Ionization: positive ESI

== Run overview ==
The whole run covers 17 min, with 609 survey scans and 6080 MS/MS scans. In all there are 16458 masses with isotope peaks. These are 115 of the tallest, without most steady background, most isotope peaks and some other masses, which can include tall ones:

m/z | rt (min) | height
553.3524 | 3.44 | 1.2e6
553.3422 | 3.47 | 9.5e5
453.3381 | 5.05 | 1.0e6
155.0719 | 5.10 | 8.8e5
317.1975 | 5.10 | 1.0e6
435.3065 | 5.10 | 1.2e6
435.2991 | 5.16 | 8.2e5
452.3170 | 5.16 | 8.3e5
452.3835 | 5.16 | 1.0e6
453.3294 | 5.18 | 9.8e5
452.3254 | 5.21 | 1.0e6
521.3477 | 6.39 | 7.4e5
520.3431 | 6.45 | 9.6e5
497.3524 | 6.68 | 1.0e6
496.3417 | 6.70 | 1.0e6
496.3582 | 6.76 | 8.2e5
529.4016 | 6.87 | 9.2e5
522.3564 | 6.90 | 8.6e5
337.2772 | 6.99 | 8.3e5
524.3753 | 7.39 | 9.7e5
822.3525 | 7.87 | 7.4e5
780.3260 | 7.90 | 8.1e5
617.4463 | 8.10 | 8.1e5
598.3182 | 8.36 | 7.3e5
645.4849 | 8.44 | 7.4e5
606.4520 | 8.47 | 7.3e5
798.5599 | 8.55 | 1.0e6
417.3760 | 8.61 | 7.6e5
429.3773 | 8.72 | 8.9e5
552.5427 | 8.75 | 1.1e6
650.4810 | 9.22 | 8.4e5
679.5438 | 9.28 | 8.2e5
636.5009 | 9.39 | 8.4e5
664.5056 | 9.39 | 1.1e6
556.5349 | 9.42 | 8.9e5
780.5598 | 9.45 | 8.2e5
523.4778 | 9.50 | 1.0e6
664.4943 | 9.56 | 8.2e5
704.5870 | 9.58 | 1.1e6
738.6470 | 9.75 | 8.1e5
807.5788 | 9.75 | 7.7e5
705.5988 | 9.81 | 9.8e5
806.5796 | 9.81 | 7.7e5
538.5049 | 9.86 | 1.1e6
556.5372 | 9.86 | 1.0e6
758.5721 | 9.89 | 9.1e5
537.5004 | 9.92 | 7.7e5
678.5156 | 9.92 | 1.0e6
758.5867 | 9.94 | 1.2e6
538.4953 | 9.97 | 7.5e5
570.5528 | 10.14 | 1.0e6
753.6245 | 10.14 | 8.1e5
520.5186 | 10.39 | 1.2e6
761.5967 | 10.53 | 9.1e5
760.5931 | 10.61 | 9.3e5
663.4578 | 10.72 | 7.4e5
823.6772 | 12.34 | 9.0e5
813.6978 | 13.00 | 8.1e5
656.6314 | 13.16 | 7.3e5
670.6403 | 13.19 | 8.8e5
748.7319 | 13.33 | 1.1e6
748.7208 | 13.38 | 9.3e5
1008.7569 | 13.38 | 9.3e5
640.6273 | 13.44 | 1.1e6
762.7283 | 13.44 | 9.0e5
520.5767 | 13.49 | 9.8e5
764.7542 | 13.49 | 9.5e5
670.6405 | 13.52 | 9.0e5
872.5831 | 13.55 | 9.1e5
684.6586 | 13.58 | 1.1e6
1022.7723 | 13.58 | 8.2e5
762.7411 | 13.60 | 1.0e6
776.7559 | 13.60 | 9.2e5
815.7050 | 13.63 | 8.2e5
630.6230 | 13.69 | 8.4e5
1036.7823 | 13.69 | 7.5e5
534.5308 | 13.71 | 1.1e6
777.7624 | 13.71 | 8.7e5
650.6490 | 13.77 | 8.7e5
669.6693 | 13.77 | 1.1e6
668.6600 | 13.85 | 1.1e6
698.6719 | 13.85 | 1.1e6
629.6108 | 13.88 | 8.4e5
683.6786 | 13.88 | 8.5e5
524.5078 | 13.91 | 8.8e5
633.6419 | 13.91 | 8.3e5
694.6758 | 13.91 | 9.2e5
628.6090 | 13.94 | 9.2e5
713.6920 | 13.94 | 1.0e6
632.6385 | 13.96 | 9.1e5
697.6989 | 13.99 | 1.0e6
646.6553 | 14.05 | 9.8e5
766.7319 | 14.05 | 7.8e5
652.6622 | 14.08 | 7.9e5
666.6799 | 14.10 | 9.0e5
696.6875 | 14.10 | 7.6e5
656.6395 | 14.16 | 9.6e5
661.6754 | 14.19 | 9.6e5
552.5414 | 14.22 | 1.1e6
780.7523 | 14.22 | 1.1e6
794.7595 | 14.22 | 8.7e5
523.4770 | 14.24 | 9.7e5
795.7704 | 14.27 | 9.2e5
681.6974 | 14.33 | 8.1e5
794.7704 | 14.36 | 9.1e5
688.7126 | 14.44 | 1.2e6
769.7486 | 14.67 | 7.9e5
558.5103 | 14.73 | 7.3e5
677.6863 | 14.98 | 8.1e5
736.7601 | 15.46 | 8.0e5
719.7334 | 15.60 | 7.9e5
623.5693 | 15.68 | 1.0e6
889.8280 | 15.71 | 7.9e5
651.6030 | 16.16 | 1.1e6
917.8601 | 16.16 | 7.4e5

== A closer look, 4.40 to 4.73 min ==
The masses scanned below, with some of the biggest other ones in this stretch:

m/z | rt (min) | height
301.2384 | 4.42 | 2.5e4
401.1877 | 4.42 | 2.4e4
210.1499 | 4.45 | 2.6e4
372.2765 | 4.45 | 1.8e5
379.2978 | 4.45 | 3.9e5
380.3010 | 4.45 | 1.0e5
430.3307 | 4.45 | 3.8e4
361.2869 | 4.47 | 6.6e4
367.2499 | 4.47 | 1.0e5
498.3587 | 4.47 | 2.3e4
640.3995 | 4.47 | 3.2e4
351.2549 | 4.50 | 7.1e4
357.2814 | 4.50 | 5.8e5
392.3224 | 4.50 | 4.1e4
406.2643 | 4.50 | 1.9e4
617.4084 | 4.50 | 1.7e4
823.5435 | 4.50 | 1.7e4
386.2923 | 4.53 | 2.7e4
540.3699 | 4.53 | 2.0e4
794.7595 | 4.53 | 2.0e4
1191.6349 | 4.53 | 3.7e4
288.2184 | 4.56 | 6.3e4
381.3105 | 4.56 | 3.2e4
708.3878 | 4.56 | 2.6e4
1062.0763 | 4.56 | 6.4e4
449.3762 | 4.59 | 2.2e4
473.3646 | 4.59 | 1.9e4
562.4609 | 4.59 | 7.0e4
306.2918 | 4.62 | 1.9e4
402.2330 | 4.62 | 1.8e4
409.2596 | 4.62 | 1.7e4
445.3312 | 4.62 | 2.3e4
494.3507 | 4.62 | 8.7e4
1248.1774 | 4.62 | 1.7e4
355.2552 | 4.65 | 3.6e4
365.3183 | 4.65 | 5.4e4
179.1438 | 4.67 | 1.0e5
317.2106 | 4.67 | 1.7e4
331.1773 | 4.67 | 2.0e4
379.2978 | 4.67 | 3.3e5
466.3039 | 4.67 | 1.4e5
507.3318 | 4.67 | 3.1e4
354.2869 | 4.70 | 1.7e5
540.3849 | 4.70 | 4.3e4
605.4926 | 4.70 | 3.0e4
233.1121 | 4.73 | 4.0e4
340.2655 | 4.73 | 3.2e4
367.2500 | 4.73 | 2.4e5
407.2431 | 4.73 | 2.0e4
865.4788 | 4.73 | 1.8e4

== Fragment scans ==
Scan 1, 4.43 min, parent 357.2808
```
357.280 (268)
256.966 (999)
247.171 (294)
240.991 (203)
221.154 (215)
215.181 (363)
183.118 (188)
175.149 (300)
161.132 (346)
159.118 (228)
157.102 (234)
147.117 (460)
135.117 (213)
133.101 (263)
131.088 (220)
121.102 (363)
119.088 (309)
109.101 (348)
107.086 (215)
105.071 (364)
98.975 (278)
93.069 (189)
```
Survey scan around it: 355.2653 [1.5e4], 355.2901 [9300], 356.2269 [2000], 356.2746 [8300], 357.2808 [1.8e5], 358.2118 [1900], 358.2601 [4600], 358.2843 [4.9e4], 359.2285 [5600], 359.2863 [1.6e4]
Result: Best ion formula, uncertain: C24H37O2+. (p = 0.87).
Peaks:
105.071 = C8H9+
107.086 = C8H11+
109.101 = C8H13+
121.102 = C9H13+
133.101 = C10H13+
135.117 = C10H15+
147.117 = C11H15+
157.102 = C12H13+
159.118 = C12H15+
161.132 = C12H17+
175.149 = C13H19+
183.118 = C14H15+
215.181 = C16H23+
221.154 = C14H21O2+
247.171 = C16H23O2+
357.280 = C24H37O2+ (precursor)

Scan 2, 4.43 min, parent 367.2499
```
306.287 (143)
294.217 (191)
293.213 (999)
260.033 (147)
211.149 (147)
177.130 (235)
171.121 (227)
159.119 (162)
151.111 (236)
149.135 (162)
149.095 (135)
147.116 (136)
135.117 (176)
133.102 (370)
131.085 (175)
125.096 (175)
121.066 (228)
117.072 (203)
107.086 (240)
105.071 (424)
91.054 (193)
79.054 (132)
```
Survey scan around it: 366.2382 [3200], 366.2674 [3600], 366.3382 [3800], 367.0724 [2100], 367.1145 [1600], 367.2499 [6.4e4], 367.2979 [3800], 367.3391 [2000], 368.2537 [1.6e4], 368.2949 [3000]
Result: Best ion formula, uncertain: C21H35O5+. (p = 0.86).
Peaks:
79.054 = C6H7+
91.054 = C7H7+
105.071 = C8H9+
107.086 = C8H11+
121.066 = C8H9O+
125.096 = C8H13O+
133.102 = C10H13+
135.117 = C10H15+
151.111 = C10H15O+
293.213 = C18H29O3+
Chance of each structure for C21H34O5 [M+H]+:
Cortolone, CC12CCC(O)CC1CCC1C2C(=O)CC2(C)C1CCC2(O)C(O)CO, p=10%
something else, p=90%

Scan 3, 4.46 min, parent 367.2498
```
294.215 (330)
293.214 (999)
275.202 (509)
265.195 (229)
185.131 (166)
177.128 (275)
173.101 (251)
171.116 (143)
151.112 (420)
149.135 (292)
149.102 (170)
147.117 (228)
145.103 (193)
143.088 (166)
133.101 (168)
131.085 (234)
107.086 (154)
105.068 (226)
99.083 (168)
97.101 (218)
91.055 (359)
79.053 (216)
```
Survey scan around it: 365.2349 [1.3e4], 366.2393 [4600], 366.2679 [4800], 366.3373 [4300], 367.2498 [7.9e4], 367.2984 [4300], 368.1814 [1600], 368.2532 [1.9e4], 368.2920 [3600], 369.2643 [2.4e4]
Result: Ion formula C21H35O5+; adduct and structure open. (p = 0.96).
Peaks:
91.055 = C7H7+
97.101 = C7H13+
107.086 = C8H11+
133.101 = C10H13+
147.117 = C11H15+
151.112 = C10H15O+
171.116 = C13H15+
177.128 = C12H17O+
265.195 = C20H25+
275.202 = C18H27O2+
293.214 = C18H29O3+

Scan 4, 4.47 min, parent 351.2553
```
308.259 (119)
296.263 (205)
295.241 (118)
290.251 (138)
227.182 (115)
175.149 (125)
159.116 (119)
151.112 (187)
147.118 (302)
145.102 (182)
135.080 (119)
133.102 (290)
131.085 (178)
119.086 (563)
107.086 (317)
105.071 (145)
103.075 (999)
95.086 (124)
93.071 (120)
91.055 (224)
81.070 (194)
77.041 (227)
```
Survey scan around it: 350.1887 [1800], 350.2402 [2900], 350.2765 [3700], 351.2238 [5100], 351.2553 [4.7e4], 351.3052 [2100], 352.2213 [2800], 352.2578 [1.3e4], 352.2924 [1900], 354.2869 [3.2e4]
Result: C21H35O4+; most likely C21H34O4 as [M+H]+. No structure assigned. (p = 0.85).
Peaks:
81.070 = C6H9+
91.055 = C7H7+
93.071 = C7H9+
95.086 = C7H11+
103.075 = C5H11O2+
105.071 = C8H9+
107.086 = C8H11+
119.086 = C9H11+
131.085 = C10H11+
133.102 = C10H13+
135.080 = C9H11O+
145.102 = C11H13+
147.118 = C11H15+
151.112 = C10H15O+
175.149 = C13H19+
Chance of each structure for C21H34O4 [M+H]+:
Tetrahydrocorticosterone, CC12CC(O)C3C(CCC4CC(O)CCC43C)C1CCC2C(=O)CO, p=40%
something else, p=60%

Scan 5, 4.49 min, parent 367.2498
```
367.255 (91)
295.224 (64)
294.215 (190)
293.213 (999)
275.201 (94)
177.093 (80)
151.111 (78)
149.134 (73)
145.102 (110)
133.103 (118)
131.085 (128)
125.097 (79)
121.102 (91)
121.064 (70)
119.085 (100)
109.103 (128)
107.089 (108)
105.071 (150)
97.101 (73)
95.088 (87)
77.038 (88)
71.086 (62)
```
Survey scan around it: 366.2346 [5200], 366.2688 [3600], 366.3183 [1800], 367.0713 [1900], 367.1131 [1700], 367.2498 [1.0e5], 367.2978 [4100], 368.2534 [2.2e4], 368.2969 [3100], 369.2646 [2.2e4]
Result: Ion formula C21H35O5+; adduct and structure open. A better scan would help confirm this. (p = 0.94).
Peaks:
71.086 = C5H11+
97.101 = C7H13+
105.071 = C8H9+
109.103 = C8H13+
119.085 = C9H11+
121.102 = C9H13+
125.097 = C8H13O+
131.085 = C10H11+
145.102 = C11H13+
149.134 = C11H17+
275.201 = C18H27O2+
293.213 = C18H29O3+

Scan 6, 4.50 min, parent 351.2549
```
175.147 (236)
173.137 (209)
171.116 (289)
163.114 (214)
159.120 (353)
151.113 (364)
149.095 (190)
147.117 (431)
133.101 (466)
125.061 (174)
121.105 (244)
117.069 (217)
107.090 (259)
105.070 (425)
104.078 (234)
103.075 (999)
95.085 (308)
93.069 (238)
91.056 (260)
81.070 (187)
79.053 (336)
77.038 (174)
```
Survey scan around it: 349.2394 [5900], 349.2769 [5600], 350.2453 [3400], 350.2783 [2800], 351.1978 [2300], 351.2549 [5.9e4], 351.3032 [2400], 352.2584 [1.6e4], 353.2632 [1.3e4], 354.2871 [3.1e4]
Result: C21H35O4+; most likely C21H34O4 as [M+H]+. No structure assigned. (p = 0.72).
Peaks:
77.038 = C6H5+
81.070 = C6H9+
93.069 = C7H9+
95.085 = C7H11+
103.075 = C5H11O2+
105.070 = C8H9+
117.069 = C9H9+
125.061 = C7H9O2+
133.101 = C10H13+
147.117 = C11H15+
151.113 = C10H15O+
171.116 = C13H15+

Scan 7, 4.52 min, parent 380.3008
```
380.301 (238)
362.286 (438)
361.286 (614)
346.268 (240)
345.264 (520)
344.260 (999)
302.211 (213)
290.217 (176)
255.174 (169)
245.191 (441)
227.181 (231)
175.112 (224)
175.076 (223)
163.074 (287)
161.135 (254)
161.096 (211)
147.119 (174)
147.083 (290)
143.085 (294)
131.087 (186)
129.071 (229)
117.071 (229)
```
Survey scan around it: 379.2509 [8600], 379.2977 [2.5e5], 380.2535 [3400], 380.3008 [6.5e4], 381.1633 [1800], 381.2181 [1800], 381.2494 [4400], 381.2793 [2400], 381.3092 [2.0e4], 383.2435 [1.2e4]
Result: Best ion formula, uncertain: C22H39N2O3+. What was isolated is the M+1 isotope of that ion.

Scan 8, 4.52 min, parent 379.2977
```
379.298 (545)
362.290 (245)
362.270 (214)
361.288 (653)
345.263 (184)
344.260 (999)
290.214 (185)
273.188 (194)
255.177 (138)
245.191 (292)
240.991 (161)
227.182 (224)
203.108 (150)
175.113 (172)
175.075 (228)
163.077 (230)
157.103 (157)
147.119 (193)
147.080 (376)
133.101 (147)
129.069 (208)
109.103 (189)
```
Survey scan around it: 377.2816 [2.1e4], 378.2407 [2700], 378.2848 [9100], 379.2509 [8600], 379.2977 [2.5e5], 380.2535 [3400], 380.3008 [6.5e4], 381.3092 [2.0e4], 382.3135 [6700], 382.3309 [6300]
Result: Best ion formula, uncertain: C22H39N2O3+. (p = 0.82).
Peaks:
133.101 = C10H13+
147.080 = C10H11O+
157.103 = C12H13+
163.077 = C10H11O2+
175.113 = C12H15O+
203.108 = C13H15O2+
245.191 = C17H25O+
290.214 = C18H28NO2+
344.260 = C22H34NO2+
361.288 = C22H37N2O2+
362.270 = C22H36NO3+
379.298 = C22H39N2O3+ (precursor)

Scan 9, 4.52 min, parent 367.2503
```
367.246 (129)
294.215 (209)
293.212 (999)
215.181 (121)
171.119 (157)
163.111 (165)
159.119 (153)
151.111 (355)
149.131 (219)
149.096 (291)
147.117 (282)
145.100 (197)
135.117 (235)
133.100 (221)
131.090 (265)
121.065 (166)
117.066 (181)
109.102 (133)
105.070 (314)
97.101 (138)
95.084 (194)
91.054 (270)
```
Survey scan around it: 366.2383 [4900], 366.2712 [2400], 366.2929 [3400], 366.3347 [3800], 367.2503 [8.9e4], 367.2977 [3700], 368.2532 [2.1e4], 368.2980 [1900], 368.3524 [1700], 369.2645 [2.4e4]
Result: Ion formula C21H35O5+; adduct and structure open. A better scan would help confirm this. (p = 0.94).
Peaks:
91.054 = C7H7+
97.101 = C7H13+
105.070 = C8H9+
109.102 = C8H13+
121.065 = C8H9O+
135.117 = C10H15+
147.117 = C11H15+
149.096 = C10H13O+
215.181 = C16H23+
293.212 = C18H29O3+
367.246 = C21H35O5+ (precursor)

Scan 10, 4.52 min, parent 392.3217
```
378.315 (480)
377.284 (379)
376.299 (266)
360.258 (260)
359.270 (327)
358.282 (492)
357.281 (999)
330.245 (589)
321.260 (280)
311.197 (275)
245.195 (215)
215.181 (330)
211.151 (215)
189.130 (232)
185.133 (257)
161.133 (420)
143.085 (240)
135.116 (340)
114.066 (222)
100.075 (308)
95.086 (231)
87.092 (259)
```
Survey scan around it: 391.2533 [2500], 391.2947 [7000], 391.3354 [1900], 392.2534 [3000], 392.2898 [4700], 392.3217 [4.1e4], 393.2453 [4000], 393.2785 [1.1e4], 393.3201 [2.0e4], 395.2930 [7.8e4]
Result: By mass alone: 161.133 C12H17+, 143.085 C11H11+, 95.086 C7H11+, 87.092 C4H11N2+.

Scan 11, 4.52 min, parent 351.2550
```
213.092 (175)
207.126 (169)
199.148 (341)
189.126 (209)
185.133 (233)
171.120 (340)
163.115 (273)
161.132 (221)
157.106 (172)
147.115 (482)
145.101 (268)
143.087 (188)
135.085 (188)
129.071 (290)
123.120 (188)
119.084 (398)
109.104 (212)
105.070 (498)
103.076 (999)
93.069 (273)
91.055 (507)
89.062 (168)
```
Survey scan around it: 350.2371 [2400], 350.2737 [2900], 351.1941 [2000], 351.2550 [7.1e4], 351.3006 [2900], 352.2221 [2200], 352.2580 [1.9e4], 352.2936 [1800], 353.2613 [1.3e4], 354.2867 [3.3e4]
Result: Ion formula C21H35O4+; adduct and structure open.

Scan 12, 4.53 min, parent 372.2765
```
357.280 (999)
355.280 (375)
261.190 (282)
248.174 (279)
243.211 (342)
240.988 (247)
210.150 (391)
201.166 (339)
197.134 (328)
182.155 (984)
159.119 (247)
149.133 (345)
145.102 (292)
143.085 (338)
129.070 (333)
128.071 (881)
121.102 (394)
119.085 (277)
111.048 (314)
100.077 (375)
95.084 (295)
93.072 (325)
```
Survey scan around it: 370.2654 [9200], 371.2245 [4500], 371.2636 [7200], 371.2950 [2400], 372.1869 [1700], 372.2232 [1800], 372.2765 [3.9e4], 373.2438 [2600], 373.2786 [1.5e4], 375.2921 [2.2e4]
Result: Best ion formula, uncertain: C20H38NO5+. A better scan would help confirm this.

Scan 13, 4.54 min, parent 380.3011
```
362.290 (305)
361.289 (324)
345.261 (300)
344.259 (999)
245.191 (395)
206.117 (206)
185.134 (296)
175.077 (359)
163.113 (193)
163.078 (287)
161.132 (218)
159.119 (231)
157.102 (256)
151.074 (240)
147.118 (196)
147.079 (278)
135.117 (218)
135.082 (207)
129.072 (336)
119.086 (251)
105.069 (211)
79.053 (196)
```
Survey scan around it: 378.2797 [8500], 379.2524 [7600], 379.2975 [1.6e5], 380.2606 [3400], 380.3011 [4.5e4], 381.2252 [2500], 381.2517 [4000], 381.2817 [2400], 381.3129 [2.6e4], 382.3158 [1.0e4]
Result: Best ion formula, uncertain: C22H39N2O3+. What was isolated is the M+1 isotope of that ion.

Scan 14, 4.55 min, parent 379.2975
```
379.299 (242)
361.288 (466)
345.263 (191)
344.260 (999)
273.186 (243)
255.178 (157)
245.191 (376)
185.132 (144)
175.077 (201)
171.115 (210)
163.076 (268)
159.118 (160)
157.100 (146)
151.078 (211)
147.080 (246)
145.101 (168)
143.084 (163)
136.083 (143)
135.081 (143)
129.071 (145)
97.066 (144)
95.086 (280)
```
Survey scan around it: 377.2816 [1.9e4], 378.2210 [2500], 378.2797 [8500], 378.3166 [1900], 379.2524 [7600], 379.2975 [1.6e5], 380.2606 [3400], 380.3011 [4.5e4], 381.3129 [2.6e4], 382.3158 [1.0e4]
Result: Best ion formula, uncertain: C22H39N2O3+. (p = 0.57).
Peaks:
95.086 = C7H11+
97.066 = C6H9O+
129.071 = C10H9+
135.081 = C9H11O+
145.101 = C11H13+
159.118 = C12H15+
163.076 = C10H11O2+
185.132 = C14H17+
245.191 = C17H25O+
344.260 = C22H34NO2+
361.288 = C22H37N2O2+
379.299 = C22H39N2O3+ (precursor)

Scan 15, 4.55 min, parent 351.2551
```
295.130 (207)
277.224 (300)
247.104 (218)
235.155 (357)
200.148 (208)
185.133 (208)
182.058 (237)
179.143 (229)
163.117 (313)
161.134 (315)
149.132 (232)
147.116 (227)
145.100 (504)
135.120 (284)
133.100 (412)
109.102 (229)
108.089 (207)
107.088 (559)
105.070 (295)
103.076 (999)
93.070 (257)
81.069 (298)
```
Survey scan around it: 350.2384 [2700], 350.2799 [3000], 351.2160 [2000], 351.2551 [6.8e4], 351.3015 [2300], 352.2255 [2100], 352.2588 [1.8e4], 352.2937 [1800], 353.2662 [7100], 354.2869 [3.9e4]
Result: Best ion formula, uncertain: C21H35O4+. A better scan would help confirm this. Much of the strong signal is not assigned to this ion.

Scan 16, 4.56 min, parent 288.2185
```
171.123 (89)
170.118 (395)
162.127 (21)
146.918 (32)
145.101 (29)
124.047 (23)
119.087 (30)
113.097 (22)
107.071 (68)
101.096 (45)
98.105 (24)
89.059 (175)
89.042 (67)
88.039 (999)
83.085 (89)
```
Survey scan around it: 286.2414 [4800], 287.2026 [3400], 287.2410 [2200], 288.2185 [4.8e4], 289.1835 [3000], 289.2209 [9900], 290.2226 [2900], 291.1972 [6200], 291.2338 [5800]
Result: Ion formula C15H30NO4+; adduct and structure open. (p = 0.96).
Peaks:
83.085 = C6H11+
88.039 = C3H6NO2+
101.096 = C6H13O+
107.071 = C4H11O3+
170.118 = C9H16NO2+

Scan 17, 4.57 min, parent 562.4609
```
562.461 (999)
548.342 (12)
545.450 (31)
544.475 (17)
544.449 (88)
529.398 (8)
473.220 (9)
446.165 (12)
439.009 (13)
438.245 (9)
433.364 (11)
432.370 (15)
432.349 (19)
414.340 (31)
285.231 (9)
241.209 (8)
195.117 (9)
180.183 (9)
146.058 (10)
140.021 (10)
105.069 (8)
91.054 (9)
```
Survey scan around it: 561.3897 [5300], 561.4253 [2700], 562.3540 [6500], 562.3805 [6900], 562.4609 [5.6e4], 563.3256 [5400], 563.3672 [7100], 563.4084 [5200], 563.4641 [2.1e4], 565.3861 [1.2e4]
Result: Losses from the precursor: H2O to 544.449. By mass alone: 91.054 C7H7+.

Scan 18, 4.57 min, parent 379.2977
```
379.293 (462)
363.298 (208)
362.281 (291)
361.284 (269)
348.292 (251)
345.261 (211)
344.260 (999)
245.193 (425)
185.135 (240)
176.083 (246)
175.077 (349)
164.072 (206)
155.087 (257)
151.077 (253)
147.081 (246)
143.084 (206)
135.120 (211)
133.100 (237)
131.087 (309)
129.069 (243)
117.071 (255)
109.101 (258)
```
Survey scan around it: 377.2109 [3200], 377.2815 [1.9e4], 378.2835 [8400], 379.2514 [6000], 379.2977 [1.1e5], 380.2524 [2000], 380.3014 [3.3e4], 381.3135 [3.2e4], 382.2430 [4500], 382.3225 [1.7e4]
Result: Best ion formula, uncertain: C22H39N2O3+. A better scan would help confirm this.

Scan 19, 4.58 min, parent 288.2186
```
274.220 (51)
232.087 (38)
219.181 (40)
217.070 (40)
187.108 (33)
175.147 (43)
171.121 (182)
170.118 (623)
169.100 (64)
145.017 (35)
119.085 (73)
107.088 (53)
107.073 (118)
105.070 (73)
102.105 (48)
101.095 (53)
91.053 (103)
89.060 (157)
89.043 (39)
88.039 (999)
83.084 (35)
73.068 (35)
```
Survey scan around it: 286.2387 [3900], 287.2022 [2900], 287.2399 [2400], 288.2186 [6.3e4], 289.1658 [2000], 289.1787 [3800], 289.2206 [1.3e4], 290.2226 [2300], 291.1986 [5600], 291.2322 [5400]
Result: Ion formula C15H30NO4+; adduct and structure open. (p = 0.96).
Peaks:
88.039 = C3H6NO2+
105.070 = C8H9+
107.073 = C7H9N+•
119.085 = C9H11+
170.118 = C9H16NO2+

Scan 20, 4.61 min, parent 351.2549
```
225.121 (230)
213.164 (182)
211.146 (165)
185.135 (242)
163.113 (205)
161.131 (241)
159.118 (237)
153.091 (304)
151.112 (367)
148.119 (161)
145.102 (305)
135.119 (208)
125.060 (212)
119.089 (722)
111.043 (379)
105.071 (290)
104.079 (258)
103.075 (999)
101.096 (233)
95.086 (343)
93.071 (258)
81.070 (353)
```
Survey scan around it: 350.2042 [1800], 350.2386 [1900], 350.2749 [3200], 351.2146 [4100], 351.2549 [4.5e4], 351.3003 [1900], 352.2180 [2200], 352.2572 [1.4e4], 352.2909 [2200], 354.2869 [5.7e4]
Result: Best ion formula, uncertain: C21H35O4+.

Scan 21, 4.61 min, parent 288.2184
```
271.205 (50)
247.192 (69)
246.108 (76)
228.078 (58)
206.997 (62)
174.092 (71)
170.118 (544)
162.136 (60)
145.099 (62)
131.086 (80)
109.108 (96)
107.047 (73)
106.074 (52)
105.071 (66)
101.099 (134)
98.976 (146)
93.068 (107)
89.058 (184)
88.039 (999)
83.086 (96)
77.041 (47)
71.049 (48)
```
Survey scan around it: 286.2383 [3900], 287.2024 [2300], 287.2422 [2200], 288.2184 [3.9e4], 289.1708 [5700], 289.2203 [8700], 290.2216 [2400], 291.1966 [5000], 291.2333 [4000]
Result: Best ion formula, uncertain: C15H30NO4+. (p = 0.90).
Peaks:
71.049 = C4H7O+
83.086 = C6H11+
88.039 = C3H6NO2+
131.086 = C10H11+
170.118 = C9H16NO2+
247.192 = C13H27O4+

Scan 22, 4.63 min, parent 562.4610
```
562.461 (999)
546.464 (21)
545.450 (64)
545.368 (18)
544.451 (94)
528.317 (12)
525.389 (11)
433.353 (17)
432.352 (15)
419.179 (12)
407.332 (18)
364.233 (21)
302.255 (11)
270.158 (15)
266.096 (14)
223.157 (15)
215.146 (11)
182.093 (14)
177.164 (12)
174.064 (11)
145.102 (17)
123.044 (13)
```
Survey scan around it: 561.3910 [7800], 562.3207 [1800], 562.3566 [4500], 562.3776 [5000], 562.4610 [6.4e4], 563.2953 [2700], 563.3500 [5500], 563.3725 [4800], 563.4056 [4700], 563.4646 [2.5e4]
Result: Losses from the precursor: H2O to 544.451. By mass alone: 145.102 C11H13+.

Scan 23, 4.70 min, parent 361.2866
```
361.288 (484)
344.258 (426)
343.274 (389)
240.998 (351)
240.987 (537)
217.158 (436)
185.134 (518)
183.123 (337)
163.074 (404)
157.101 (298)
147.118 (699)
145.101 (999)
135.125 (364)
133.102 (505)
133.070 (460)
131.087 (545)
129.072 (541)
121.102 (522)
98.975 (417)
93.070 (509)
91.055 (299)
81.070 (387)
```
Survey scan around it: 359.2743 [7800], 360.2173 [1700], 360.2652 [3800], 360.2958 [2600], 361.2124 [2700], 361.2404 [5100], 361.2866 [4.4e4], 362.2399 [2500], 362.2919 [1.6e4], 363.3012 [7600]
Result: Appears at about the same time as scan 8, which has this ion among its fragments, so it may be a piece broken off in the ion source. From this scan alone: Best ion formula, uncertain: C22H37N2O2+. (p = 0.61).
Peaks:
81.070 = C6H9+
91.055 = C7H7+
93.070 = C7H9+
121.102 = C9H13+
131.087 = C10H11+
133.102 = C10H13+
145.101 = C11H13+
147.118 = C11H15+
157.101 = C12H13+
185.134 = C14H17+
217.158 = C15H21O+
343.274 = C22H35N2O+
344.258 = C22H34NO2+
361.288 = C22H37N2O2+ (precursor)

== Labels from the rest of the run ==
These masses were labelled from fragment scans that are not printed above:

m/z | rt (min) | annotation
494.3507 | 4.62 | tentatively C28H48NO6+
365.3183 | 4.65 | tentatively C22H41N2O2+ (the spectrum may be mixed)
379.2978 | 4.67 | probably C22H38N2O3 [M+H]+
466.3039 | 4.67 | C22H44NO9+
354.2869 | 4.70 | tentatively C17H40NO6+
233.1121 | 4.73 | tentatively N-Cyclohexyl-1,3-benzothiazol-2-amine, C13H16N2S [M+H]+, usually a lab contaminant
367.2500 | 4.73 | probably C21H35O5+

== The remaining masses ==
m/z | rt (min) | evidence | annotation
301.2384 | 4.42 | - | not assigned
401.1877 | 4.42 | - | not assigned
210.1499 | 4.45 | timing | probably an in-source fragment of the molecule that gives 372.2765 (tentatively C20H38NO5+)
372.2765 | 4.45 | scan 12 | tentatively C20H38NO5+
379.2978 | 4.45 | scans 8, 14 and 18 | tentatively C22H39N2O3+
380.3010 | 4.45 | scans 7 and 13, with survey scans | probably an isotope peak of 379.2978
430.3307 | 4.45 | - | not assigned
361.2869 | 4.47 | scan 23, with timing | C22H37N2O2+, probably an in-source fragment of the molecule that gives 379.2978 (tentatively C22H39N2O3+)
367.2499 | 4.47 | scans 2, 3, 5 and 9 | tentatively C21H35O5+
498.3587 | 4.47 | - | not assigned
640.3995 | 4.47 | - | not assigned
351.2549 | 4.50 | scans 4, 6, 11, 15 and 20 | probably C21H34O4 [M+H]+
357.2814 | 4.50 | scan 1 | tentatively C24H37O2+
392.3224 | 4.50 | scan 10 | not assigned
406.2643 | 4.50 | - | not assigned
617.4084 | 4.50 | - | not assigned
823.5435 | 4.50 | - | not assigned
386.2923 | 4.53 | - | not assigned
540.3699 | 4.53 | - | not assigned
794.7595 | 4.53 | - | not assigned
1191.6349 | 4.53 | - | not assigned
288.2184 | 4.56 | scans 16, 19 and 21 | C15H30NO4+
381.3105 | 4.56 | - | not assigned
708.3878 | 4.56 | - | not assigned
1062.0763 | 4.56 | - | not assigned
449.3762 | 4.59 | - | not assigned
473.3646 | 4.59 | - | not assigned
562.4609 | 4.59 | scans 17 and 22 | not assigned
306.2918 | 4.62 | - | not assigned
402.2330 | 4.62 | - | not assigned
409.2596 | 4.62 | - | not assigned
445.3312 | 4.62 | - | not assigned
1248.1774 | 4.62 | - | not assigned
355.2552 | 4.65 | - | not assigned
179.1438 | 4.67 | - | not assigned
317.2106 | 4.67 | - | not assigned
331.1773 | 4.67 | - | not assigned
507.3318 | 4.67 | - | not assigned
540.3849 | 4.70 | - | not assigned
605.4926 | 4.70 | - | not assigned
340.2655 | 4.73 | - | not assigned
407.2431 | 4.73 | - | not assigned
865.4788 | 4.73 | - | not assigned